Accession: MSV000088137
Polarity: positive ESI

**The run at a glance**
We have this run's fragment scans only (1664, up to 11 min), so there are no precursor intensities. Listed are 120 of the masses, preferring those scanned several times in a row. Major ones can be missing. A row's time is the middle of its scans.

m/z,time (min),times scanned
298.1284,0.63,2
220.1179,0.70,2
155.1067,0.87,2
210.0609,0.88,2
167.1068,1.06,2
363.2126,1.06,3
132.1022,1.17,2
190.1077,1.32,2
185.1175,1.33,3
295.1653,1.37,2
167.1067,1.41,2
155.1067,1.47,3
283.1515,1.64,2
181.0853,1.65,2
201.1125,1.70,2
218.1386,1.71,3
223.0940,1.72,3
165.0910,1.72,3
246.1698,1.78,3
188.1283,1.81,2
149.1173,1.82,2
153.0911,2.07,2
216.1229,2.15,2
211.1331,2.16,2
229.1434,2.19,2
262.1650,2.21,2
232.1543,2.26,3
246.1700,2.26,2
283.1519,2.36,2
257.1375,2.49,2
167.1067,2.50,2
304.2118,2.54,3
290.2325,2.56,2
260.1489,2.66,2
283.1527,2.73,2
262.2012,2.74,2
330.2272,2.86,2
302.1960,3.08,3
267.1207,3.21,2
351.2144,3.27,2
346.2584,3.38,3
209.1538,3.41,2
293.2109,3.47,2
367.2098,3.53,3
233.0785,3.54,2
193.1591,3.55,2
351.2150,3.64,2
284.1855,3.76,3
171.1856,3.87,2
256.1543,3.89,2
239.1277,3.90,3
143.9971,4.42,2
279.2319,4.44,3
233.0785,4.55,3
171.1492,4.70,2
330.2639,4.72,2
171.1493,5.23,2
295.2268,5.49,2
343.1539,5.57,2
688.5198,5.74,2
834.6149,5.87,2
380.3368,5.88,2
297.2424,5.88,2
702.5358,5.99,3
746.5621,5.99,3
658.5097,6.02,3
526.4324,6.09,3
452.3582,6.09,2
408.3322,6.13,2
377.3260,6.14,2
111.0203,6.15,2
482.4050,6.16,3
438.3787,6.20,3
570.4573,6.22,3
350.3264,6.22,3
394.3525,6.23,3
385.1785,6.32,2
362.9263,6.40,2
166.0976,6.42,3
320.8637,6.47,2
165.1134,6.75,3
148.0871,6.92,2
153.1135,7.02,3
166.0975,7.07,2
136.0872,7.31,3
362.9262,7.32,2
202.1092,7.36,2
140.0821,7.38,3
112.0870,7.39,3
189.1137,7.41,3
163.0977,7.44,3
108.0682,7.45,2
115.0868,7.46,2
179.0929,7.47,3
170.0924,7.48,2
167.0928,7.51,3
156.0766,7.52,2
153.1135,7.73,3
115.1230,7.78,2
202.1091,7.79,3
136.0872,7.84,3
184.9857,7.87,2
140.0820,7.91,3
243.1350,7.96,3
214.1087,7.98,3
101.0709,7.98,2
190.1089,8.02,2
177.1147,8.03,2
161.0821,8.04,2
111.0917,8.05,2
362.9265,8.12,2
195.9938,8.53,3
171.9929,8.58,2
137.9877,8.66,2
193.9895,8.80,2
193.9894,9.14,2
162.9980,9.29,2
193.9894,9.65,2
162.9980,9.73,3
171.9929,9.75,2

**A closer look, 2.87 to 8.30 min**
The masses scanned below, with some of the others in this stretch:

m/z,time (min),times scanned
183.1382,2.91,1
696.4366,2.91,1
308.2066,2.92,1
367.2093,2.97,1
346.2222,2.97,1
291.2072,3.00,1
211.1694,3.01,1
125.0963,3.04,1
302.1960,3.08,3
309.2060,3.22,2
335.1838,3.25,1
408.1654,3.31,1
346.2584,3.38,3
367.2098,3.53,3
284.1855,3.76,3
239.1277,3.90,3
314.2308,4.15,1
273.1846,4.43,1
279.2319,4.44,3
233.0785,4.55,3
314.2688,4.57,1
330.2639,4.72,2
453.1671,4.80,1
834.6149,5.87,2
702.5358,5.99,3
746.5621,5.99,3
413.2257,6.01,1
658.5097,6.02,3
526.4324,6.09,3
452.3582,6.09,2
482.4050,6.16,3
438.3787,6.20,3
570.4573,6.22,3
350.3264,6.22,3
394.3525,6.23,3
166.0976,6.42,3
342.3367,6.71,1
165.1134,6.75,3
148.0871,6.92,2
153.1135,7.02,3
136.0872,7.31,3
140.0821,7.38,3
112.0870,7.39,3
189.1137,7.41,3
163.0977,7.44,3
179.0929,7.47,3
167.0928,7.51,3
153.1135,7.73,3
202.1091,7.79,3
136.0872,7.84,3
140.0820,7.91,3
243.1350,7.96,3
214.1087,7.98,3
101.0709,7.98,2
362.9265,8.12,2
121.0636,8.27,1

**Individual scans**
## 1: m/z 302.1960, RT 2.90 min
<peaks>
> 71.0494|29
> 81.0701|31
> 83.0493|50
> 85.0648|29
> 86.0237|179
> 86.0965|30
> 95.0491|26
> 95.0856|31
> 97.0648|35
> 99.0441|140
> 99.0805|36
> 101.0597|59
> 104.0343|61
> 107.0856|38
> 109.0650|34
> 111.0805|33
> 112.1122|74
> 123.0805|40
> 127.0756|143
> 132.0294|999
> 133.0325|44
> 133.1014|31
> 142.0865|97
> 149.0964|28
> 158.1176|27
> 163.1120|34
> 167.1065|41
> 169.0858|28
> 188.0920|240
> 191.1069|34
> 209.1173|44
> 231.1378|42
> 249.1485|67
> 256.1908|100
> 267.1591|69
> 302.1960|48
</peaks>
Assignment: C15H28NO5+; most likely C15H27NO5 as [M+H]+. No structure assigned.
Fragment ions: m/z 83.0493 C5H7O+; m/z 86.0237 C3H4NO2+; m/z 99.0441 C5H7O2+; m/z 101.0597 C5H9O2+; m/z 104.0343 C3H6NO3+ loss of C12H22O2; m/z 112.1122 C7H14N+ loss of C8H14O5; m/z 127.0756 C7H11O2+ loss of C8H17NO3; m/z 132.0294 C4H6NO4+ loss of C11H22O; m/z 142.0865 C7H12NO2+ loss of C8H16O3; m/z 167.1065 C10H15O2+ loss of C5H13NO3; m/z 188.0920 C8H14NO4+ loss of C7H14O; m/z 209.1173 C12H17O3+; m/z 231.1378 C15H19O2+; m/z 249.1485 C15H21O3+ loss of 2 H2O + NH3; m/z 256.1908 C14H26NO3+ loss of CH2O2; m/z 267.1591 C15H23O4+ loss of H2O + NH3; m/z 302.1960 C15H28NO5+ (precursor)

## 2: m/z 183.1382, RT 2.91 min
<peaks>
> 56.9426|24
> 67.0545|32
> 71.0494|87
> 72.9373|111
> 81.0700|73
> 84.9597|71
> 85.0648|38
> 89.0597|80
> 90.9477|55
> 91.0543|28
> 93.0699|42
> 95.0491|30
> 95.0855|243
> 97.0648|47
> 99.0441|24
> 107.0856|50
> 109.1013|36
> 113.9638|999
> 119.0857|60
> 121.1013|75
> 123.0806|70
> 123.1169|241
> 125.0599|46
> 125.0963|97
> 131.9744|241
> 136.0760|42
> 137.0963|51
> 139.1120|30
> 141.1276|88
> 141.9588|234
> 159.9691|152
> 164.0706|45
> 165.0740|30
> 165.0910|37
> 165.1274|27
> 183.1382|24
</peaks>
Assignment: C11H19O2+; most likely C11H18O2 as [M+H]+. No structure assigned. Some main peaks are unassigned, so the spectrum may be mixed.

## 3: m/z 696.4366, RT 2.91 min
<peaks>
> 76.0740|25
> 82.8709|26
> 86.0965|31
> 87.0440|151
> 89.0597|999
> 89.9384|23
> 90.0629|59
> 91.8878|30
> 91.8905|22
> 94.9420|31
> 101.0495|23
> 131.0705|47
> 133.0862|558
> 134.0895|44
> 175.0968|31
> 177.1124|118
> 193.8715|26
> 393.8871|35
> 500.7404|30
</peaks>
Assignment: [M+NH4]+ of C30H62O16, probably HO-PEG15-OH, OCCOCCOCCOCCOCCOCCOCCOCCOCCOCCOCCOCCOCCOCCOCCO. Likely class: Organooxygen compounds.
Structure candidates for C30H62O16 [M+NH4]+, most likely first: HO-PEG15-OH, OCCOCCOCCOCCOCCOCCOCCOCCOCCOCCOCCOCCOCCOCCOCCO: 0.88; other: 0.12
Fragment ions: m/z 87.0440 C4H7O2+; m/z 89.0597 C4H9O2+; m/z 131.0705 C6H11O3+; m/z 133.0862 C6H13O3+; m/z 177.1124 C8H17O4+

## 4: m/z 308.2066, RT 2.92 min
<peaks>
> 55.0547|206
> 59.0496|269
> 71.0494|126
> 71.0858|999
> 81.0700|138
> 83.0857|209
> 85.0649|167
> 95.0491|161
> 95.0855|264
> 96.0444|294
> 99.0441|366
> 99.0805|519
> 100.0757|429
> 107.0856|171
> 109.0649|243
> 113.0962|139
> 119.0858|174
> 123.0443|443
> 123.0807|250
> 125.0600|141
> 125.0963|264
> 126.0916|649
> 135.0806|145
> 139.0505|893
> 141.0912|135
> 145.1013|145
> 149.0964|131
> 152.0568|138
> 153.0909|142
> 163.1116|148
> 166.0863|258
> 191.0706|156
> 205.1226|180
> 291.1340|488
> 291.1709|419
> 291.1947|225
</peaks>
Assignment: Tentative composition C14H30NO6+. A better scan would help confirm this.
Fragment ions: m/z 55.0547 C4H7+; m/z 59.0496 C3H7O+; m/z 71.0494 C4H7O+; m/z 71.0858 C5H11+; m/z 81.0700 C6H9+; m/z 83.0857 C6H11+; m/z 85.0649 C5H9O+; m/z 95.0491 C6H7O+; m/z 95.0855 C7H11+; m/z 96.0444 C5H6NO+; m/z 99.0441 C5H7O2+; m/z 99.0805 C6H11O+; m/z 100.0757 C5H10NO+; m/z 107.0856 C8H11+; m/z 109.0649 C7H9O+; m/z 113.0962 C7H13O+ loss of C7H17NO5; m/z 119.0858 C9H11+; m/z 123.0443 C7H7O2+; m/z 123.0807 C8H11O+; m/z 125.0600 C7H9O2+; m/z 125.0963 C8H13O+; m/z 126.0916 C7H12NO+; m/z 135.0806 C9H11O+; m/z 141.0912 C8H13O2+; m/z 145.1013 C11H13+; m/z 149.0964 C10H13O+; m/z 153.0909 C9H13O2+; m/z 163.1116 C11H15O+; m/z 166.0863 C9H12NO2+; m/z 205.1226 C13H17O2+

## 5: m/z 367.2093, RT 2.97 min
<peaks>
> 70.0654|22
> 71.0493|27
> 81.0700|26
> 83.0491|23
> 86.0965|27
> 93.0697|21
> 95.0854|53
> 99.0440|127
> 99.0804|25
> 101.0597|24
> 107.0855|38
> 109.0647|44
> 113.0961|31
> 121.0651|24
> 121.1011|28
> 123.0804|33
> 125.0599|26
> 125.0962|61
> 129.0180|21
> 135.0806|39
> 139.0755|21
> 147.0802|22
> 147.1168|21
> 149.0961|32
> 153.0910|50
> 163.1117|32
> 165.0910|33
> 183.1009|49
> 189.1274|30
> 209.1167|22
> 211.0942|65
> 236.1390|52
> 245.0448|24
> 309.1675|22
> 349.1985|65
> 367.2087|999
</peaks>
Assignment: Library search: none. No confident formula. Losses from the precursor: H2O to 349.1985. By mass alone: 163.1117 C11H15O+, 149.0961 C10H13O+, 147.1168 C11H15+, 135.0806 C9H11O+, 125.0962 C8H13O+, 125.0599 C7H9O2+, 123.0804 C8H11O+, 121.1011 C9H13+, 121.0651 C8H9O+, 113.0961 C7H13O+, 109.0647 C7H9O+, 107.0855 C8H11+, 101.0597 C5H9O2+, 99.0804 C6H11O+, 99.0440 C5H7O2+, 95.0854 C7H11+, 93.0697 C7H9+, 86.0965 C5H12N+, 83.0491 C5H7O+, 81.0700 C6H9+, 71.0493 C4H7O+, 70.0654 C4H8N+. Possible markers: 86.0965 (leucine or isoleucine immonium), 70.0654 (proline immonium).

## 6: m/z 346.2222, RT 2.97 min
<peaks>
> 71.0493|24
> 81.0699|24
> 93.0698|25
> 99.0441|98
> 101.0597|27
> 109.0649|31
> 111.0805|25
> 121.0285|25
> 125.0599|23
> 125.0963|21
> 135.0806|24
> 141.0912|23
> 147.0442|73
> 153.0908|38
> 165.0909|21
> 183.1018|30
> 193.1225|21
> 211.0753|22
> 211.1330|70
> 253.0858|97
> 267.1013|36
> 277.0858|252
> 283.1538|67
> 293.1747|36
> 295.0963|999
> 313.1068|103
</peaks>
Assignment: C17H32NO6+; most likely C17H28O6 as [M+NH4]+. No structure assigned. Some main peaks are unassigned, so the spectrum may be mixed.

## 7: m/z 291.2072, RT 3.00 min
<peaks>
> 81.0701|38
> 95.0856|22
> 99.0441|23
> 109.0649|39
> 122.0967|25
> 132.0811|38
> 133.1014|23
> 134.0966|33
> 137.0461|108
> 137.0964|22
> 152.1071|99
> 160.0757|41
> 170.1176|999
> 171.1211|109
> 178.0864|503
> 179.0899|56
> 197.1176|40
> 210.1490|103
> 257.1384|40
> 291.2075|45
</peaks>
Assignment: Tentative composition C17H27N2O2+. A better scan would help confirm this.
Fragment ions: m/z 152.1071 C9H14NO+ loss of C8H13NO; m/z 160.0757 C10H10NO+ loss of C7H17NO; m/z 170.1176 C9H16NO2+ loss of C8H11N; m/z 178.0864 C10H12NO2+ loss of C7H15N; m/z 210.1490 C12H20NO2+ loss of C5H7N; m/z 291.2075 C17H27N2O2+ (precursor)

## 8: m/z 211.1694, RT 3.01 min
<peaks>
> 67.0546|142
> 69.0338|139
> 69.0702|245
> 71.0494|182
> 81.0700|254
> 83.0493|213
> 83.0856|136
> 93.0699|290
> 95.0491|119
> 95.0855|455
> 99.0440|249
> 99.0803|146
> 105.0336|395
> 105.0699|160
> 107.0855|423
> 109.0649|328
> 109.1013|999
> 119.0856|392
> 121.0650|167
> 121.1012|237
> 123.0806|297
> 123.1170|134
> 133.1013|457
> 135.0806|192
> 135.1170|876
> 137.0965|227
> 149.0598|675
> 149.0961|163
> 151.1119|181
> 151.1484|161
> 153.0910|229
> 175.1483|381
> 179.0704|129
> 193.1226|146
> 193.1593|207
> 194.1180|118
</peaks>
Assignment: C13H23O2+; most likely C13H22O2 as [M+H]+. No structure assigned.
Fragment ions: m/z 67.0546 C5H7+ loss of C8H16O2; m/z 69.0338 C4H5O+ loss of C9H18O; m/z 69.0702 C5H9+ loss of C8H14O2; m/z 71.0494 C4H7O+ loss of C9H16O; m/z 81.0700 C6H9+ loss of C7H14O2; m/z 83.0493 C5H7O+ loss of C8H16O; m/z 83.0856 C6H11+ loss of C7H12O2; m/z 93.0699 C7H9+ loss of C6H14O2; m/z 95.0491 C6H7O+ loss of C7H16O; m/z 95.0855 C7H11+ loss of C6H12O2; m/z 99.0440 C5H7O2+ loss of C8H16; m/z 99.0803 C6H11O+ loss of C7H12O; m/z 105.0699 C8H9+; m/z 107.0855 C8H11+ loss of C5H12O2; m/z 109.0649 C7H9O+ loss of C6H14O; m/z 109.1013 C8H13+ loss of C5H10O2; m/z 121.1012 C9H13+ loss of C4H10O2; m/z 123.0806 C8H11O+ loss of C5H12O; m/z 123.1170 C9H15+ loss of C4H8O2; m/z 133.1013 C10H13+; m/z 135.1170 C10H15+ loss of C3H8O2; m/z 137.0965 C9H13O+ loss of C4H10O; m/z 149.0961 C10H13O+; m/z 151.1119 C10H15O+ loss of C3H8O; m/z 151.1484 C11H19+ loss of C2H4O2; m/z 153.0910 C9H13O2+ loss of C4H10; m/z 175.1483 C13H19+ loss of 2 H2O; m/z 193.1593 C13H21O+ loss of H2O

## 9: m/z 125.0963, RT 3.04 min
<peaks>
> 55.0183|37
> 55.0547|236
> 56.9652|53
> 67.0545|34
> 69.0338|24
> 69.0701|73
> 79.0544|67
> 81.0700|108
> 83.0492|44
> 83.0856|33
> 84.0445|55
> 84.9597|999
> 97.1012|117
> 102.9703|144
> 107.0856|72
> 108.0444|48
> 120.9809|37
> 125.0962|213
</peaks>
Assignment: C8H13O+; most likely C8H12O as [M+H]+. No structure assigned. Some main peaks are unassigned, so the spectrum may be mixed.

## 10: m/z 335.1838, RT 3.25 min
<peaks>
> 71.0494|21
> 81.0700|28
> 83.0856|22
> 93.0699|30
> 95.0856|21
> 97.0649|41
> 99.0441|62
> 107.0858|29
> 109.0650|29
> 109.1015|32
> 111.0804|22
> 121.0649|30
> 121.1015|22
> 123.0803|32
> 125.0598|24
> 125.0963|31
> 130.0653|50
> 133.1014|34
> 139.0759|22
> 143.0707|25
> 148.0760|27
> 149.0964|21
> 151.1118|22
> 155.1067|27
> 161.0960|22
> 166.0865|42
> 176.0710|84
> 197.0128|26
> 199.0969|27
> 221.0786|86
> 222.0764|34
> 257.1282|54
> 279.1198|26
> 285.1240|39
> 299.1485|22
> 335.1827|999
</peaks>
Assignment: C17H28NaO5+; most likely C17H28O5 as [M+Na]+. No structure assigned. This ion alone may not settle the call.
Fragment ions: m/z 71.0494 C4H7O+; m/z 81.0700 C6H9+; m/z 83.0856 C6H11+; m/z 93.0699 C7H9+; m/z 95.0856 C7H11+; m/z 97.0649 C6H9O+; m/z 99.0441 C5H7O2+; m/z 107.0858 C8H11+; m/z 109.0650 C7H9O+; m/z 109.1015 C8H13+; m/z 111.0804 C7H11O+; m/z 121.0649 C8H9O+; m/z 121.1015 C9H13+; m/z 123.0803 C8H11O+; m/z 125.0598 C7H9O2+; m/z 125.0963 C8H13O+; m/z 133.1014 C10H13+; m/z 139.0759 C8H11O2+ loss of C9H17NaO3; m/z 143.0707 C7H11O3+ loss of C10H17NaO2; m/z 149.0964 C10H13O+ loss of C7H15NaO4; m/z 151.1118 C10H15O+ loss of C7H13NaO4; m/z 155.1067 C9H15O2+ loss of C8H13NaO3; m/z 161.0960 C11H13O+; m/z 199.0969 C10H15O4+ loss of C7H13NaO; m/z 221.0786 C10H14NaO4+ loss of C7H14O; m/z 279.1198 C13H20NaO5+ loss of C4H8; m/z 335.1827 C17H28NaO5+ (precursor)

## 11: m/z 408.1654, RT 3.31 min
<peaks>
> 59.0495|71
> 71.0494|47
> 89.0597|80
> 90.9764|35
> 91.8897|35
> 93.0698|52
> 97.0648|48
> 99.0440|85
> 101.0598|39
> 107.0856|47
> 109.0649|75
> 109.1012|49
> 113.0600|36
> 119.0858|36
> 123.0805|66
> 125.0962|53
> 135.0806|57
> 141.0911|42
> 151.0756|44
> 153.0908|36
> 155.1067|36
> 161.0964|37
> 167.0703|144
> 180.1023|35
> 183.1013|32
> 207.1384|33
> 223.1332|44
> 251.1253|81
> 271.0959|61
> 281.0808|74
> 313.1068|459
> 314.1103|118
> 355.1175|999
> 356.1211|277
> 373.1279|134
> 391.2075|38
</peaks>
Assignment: [M+NH4]+ of C20H22O8; best candidate, uncertain: COc1cc(CCC(=O)O)cc(-c2cc(CCC(=O)O)cc(OC)c2O)c1O.
Structure candidates for C20H22O8 [M+NH4]+, most likely first: COc1cc(CCC(=O)O)cc(-c2cc(CCC(=O)O)cc(OC)c2O)c1O: 0.57; other: 0.43
Fragment ions: m/z 59.0495 C3H7O+; m/z 71.0494 C4H7O+; m/z 89.0597 C4H9O2+; m/z 93.0698 C7H9+; m/z 97.0648 C6H9O+; m/z 99.0440 C5H7O2+; m/z 107.0856 C8H11+; m/z 109.0649 C7H9O+; m/z 109.1012 C8H13+; m/z 123.0805 C8H11O+; m/z 125.0962 C8H13O+; m/z 135.0806 C9H11O+; m/z 141.0911 C8H13O2+; m/z 151.0756 C9H11O2+; m/z 167.0703 C9H11O3+; m/z 223.1332 C13H19O3+ loss of C7H7NO5; m/z 271.0959 C16H15O4+ loss of C4H11NO4; m/z 281.0808 C17H13O4+; m/z 313.1068 C18H17O5+; m/z 355.1175 C20H19O6+ loss of 2 H2O + NH3; m/z 373.1279 C20H21O7+ loss of H2O + NH3

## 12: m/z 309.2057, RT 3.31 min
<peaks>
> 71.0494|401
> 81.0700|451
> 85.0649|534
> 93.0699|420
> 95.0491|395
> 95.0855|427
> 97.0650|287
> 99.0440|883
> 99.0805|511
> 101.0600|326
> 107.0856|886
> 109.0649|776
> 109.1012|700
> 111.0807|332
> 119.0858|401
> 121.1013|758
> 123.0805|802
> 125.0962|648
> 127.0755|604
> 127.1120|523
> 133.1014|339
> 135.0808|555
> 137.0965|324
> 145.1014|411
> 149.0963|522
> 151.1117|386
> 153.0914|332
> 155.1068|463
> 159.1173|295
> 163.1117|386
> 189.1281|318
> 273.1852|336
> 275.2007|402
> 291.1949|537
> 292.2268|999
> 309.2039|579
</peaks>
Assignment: The ion is C18H29O4+.
Fragment ions: m/z 71.0494 C4H7O+; m/z 81.0700 C6H9+; m/z 85.0649 C5H9O+; m/z 93.0699 C7H9+; m/z 95.0491 C6H7O+; m/z 95.0855 C7H11+; m/z 97.0650 C6H9O+; m/z 99.0440 C5H7O2+; m/z 99.0805 C6H11O+; m/z 101.0600 C5H9O2+; m/z 107.0856 C8H11+; m/z 109.0649 C7H9O+; m/z 109.1012 C8H13+; m/z 111.0807 C7H11O+ loss of C11H18O3; m/z 119.0858 C9H11+ loss of C9H18O4; m/z 121.1013 C9H13+ loss of C9H16O4; m/z 123.0805 C8H11O+ loss of C10H18O3; m/z 125.0962 C8H13O+ loss of C10H16O3; m/z 127.0755 C7H11O2+ loss of C11H18O2; m/z 127.1120 C8H15O+ loss of C10H14O3; m/z 133.1014 C10H13+ loss of C8H16O4; m/z 135.0808 C9H11O+ loss of C9H18O3; m/z 137.0965 C9H13O+ loss of C9H16O3; m/z 145.1014 C11H13+ loss of C7H16O4; m/z 149.0963 C10H13O+ loss of C8H16O3; m/z 151.1117 C10H15O+ loss of C8H14O3; m/z 153.0914 C9H13O2+ loss of C9H16O2; m/z 155.1068 C9H15O2+ loss of C9H14O2; m/z 159.1173 C12H15+ loss of C6H14O4; m/z 163.1117 C11H15O+ loss of C7H14O3; m/z 189.1281 C13H17O+ loss of C5H12O3; m/z 273.1852 C18H25O2+ loss of 2 H2O; m/z 291.1949 C18H27O3+ loss of H2O; m/z 309.2039 C18H29O4+ (precursor)

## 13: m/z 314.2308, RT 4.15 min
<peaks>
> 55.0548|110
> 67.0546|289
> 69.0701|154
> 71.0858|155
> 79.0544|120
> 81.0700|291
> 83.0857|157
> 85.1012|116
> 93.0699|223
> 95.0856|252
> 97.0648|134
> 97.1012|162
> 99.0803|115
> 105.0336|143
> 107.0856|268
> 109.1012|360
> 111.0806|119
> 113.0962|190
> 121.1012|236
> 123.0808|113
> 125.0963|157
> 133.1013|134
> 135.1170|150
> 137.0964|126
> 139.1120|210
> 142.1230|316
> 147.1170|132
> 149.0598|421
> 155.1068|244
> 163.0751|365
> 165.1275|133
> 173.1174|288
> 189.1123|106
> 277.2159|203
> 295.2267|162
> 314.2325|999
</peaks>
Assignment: Tentative composition C17H32NO4+.
Fragment ions: m/z 55.0548 C4H7+; m/z 67.0546 C5H7+; m/z 69.0701 C5H9+; m/z 71.0858 C5H11+; m/z 79.0544 C6H7+; m/z 81.0700 C6H9+; m/z 83.0857 C6H11+; m/z 85.1012 C6H13+; m/z 93.0699 C7H9+; m/z 95.0856 C7H11+; m/z 97.0648 C6H9O+; m/z 97.1012 C7H13+; m/z 99.0803 C6H11O+; m/z 105.0336 C7H5O+; m/z 107.0856 C8H11+; m/z 109.1012 C8H13+; m/z 111.0806 C7H11O+; m/z 113.0962 C7H13O+; m/z 121.1012 C9H13+ loss of C8H19NO4; m/z 123.0808 C8H11O+ loss of C9H21NO3; m/z 125.0963 C8H13O+ loss of C9H19NO3; m/z 133.1013 C10H13+; m/z 135.1170 C10H15+ loss of C7H17NO4; m/z 137.0964 C9H13O+ loss of C8H19NO3; m/z 139.1120 C9H15O+ loss of C8H17NO3; m/z 142.1230 C8H16NO+ loss of C9H16O3; m/z 147.1170 C11H15+; m/z 149.0598 C9H9O2+; m/z 155.1068 C9H15O2+ loss of C8H17NO2; m/z 163.0751 C10H11O2+; m/z 165.1275 C11H17O+ loss of C6H15NO3; m/z 173.1174 C9H17O3+ loss of C8H15NO; m/z 189.1123 C9H17O4+ loss of C8H15N; m/z 314.2325 C17H32NO4+ (precursor)

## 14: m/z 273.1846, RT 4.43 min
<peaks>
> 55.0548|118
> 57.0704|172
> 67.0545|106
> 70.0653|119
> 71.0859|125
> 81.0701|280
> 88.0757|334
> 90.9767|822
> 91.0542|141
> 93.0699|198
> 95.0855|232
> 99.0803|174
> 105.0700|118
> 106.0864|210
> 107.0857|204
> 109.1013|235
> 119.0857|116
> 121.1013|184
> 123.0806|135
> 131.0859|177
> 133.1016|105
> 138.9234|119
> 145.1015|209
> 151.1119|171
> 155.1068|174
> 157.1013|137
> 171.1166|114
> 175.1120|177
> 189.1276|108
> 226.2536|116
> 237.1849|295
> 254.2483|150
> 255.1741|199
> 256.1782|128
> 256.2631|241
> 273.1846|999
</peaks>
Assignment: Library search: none. No confident formula. Losses from the precursor: H2O to 255.1741. By mass alone: 171.1166 C13H15+, 157.1013 C12H13+, 155.1068 C9H15O2+, 151.1119 C10H15O+, 145.1015 C11H13+, 133.1016 C10H13+, 131.0859 C10H11+, 123.0806 C8H11O+, 121.1013 C9H13+, 119.0857 C9H11+, 109.1013 C8H13+, 107.0857 C8H11+, 105.0700 C8H9+, 99.0803 C6H11O+, 95.0855 C7H11+, 93.0699 C7H9+, 91.0542 C7H7+, 81.0701 C6H9+, 71.0859 C5H11+, 70.0653 C4H8N+, 67.0545 C5H7+, 57.0704 C4H9+, 55.0548 C4H7+. Possible markers: 91.0542 (benzyl or tropylium).

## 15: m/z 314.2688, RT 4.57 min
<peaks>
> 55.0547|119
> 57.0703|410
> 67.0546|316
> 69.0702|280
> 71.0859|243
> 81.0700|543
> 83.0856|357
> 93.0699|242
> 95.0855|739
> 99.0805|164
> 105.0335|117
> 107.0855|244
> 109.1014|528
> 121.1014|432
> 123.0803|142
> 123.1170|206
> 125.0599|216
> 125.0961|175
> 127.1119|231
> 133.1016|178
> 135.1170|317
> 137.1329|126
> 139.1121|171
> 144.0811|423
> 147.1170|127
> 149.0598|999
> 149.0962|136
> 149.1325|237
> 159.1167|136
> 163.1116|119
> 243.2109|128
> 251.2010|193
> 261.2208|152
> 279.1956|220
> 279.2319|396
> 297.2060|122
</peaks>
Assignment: C18H36NO3+; most likely C18H32O3 as [M+NH4]+. No structure assigned.
Fragment ions: m/z 55.0547 C4H7+; m/z 57.0703 C4H9+; m/z 67.0546 C5H7+; m/z 69.0702 C5H9+; m/z 71.0859 C5H11+; m/z 81.0700 C6H9+; m/z 83.0856 C6H11+; m/z 93.0699 C7H9+; m/z 95.0855 C7H11+; m/z 99.0805 C6H11O+; m/z 105.0335 C7H5O+; m/z 107.0855 C8H11+; m/z 109.1014 C8H13+; m/z 121.1014 C9H13+; m/z 123.0803 C8H11O+; m/z 123.1170 C9H15+ loss of C9H21NO3; m/z 125.0599 C7H9O2+; m/z 125.0961 C8H13O+ loss of C10H23NO2; m/z 127.1119 C8H15O+ loss of C10H21NO2; m/z 133.1016 C10H13+; m/z 135.1170 C10H15+; m/z 137.1329 C10H17+ loss of C8H19NO3; m/z 139.1121 C9H15O+ loss of C9H21NO2; m/z 147.1170 C11H15+; m/z 149.0962 C10H13O+; m/z 149.1325 C11H17+; m/z 159.1167 C12H15+; m/z 163.1116 C11H15O+; m/z 243.2109 C18H27+; m/z 251.2010 C16H27O2+; m/z 261.2208 C18H29O+ loss of 2 H2O + NH3; m/z 279.2319 C18H31O2+ loss of H2O + NH3

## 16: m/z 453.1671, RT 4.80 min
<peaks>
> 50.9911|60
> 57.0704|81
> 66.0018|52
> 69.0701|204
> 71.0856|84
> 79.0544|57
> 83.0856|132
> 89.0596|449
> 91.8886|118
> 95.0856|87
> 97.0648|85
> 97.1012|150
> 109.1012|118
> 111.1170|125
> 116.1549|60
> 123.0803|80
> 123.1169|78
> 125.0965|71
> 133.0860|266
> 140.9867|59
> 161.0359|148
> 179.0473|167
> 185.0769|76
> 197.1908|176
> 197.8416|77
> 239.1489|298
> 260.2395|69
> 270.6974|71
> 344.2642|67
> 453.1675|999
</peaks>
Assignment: Tentative composition C24H30KO6+.
Fragment ions: m/z 57.0704 C4H9+; m/z 69.0701 C5H9+; m/z 71.0856 C5H11+; m/z 79.0544 C6H7+; m/z 83.0856 C6H11+; m/z 95.0856 C7H11+; m/z 97.0648 C6H9O+; m/z 97.1012 C7H13+; m/z 109.1012 C8H13+; m/z 111.1170 C8H15+; m/z 123.0803 C8H11O+; m/z 123.1169 C9H15+; m/z 125.0965 C8H13O+; m/z 161.0359 C8H10KO+; m/z 179.0473 C8H12KO2+; m/z 197.1908 C13H25O+; m/z 239.1489 C10H23O6+; m/z 453.1675 C24H30KO6+ (precursor)

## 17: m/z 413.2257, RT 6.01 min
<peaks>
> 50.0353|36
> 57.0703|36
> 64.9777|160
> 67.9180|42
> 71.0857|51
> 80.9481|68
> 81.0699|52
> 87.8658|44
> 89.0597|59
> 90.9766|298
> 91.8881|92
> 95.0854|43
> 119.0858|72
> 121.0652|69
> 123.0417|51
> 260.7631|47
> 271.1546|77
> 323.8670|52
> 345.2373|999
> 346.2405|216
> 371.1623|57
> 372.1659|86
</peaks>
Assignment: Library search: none. No confident formula. By mass alone: 121.0652 C8H9O+, 119.0858 C9H11+, 89.0597 C4H9O2+, 81.0699 C6H9+, 71.0857 C5H11+.

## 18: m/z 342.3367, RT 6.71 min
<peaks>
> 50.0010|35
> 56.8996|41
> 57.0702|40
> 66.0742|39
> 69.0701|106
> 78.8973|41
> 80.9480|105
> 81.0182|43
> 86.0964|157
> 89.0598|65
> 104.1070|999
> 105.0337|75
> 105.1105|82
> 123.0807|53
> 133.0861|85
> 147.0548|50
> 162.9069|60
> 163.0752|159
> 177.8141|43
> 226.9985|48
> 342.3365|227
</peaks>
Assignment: C21H44NO2+; most likely C21H43NO2 as [M+H]+. No structure assigned.
Fragment ions: m/z 69.0701 C5H9+; m/z 86.0964 C5H12N+; m/z 104.1070 C5H14NO+; m/z 123.0807 C8H11O+; m/z 342.3365 C21H44NO2+ (precursor)

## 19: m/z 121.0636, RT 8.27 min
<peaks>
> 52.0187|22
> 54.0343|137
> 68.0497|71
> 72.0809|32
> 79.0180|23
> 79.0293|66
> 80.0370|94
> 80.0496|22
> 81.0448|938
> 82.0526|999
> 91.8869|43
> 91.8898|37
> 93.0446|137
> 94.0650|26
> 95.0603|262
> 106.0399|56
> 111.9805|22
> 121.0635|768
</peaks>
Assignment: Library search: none. No confident formula. By mass alone: 106.0399 C5H4N3+, 93.0446 C5H5N2+, 81.0448 C4H5N2+, 79.0293 C4H3N2+, 54.0343 C3H4N+.

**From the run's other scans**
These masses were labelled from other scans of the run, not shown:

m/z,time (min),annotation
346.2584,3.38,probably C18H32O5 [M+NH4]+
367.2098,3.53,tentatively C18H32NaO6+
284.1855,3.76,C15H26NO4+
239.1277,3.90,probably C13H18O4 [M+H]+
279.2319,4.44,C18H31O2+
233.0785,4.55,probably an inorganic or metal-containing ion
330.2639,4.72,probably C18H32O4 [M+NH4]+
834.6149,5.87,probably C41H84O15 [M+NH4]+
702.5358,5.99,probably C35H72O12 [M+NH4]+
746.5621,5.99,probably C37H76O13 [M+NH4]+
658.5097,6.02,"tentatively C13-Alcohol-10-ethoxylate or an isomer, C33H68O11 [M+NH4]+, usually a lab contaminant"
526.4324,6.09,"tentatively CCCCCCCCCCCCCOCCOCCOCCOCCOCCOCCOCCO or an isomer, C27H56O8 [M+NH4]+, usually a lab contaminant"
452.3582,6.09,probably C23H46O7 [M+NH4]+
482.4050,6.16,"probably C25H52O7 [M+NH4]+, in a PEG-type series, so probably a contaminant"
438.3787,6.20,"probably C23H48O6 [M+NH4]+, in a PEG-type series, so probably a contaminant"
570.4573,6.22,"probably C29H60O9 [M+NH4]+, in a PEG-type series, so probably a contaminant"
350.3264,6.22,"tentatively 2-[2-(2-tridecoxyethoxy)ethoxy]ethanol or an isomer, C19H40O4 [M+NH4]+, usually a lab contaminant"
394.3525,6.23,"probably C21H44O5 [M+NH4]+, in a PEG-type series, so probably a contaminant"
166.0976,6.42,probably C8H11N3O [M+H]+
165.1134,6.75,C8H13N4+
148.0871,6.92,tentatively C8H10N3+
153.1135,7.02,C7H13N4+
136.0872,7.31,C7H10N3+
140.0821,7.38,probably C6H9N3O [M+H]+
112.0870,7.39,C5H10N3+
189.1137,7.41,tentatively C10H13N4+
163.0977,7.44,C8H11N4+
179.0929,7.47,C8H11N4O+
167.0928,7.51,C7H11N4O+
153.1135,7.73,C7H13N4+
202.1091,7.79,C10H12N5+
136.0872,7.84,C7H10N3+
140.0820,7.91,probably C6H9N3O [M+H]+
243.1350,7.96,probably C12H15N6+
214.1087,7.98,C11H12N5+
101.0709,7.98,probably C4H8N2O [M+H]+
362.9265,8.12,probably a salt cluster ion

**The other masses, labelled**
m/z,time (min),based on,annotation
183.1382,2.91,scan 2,probably C11H18O2 [M+H]+ (the spectrum may be mixed)
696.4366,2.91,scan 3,"likely HO-PEG15-OH, C30H62O16 [M+NH4]+, usually a lab contaminant"
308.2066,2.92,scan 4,tentatively C14H30NO6+
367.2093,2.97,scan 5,no label
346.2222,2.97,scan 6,probably C17H28O6 [M+NH4]+ (the spectrum may be mixed)
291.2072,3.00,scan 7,tentatively C17H27N2O2+
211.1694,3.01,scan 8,probably C13H22O2 [M+H]+
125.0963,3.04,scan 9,probably C8H12O [M+H]+ (the spectrum may be mixed)
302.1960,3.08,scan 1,probably C15H27NO5 [M+H]+
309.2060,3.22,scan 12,C18H29O4+
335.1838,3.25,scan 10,probably C17H28O5 [M+Na]+
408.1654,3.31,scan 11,"tentatively COc1cc(CCC(=O)O)cc(-c2cc(CCC(=O)O)cc(OC)c2O)c1O, C20H22O8 [M+NH4]+"
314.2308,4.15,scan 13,tentatively C17H32NO4+
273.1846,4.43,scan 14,no label
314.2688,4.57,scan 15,probably C18H32O3 [M+NH4]+
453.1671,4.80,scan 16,tentatively C24H30KO6+
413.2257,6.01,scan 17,no label
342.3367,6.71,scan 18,probably C21H43NO2 [M+H]+
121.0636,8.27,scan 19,no label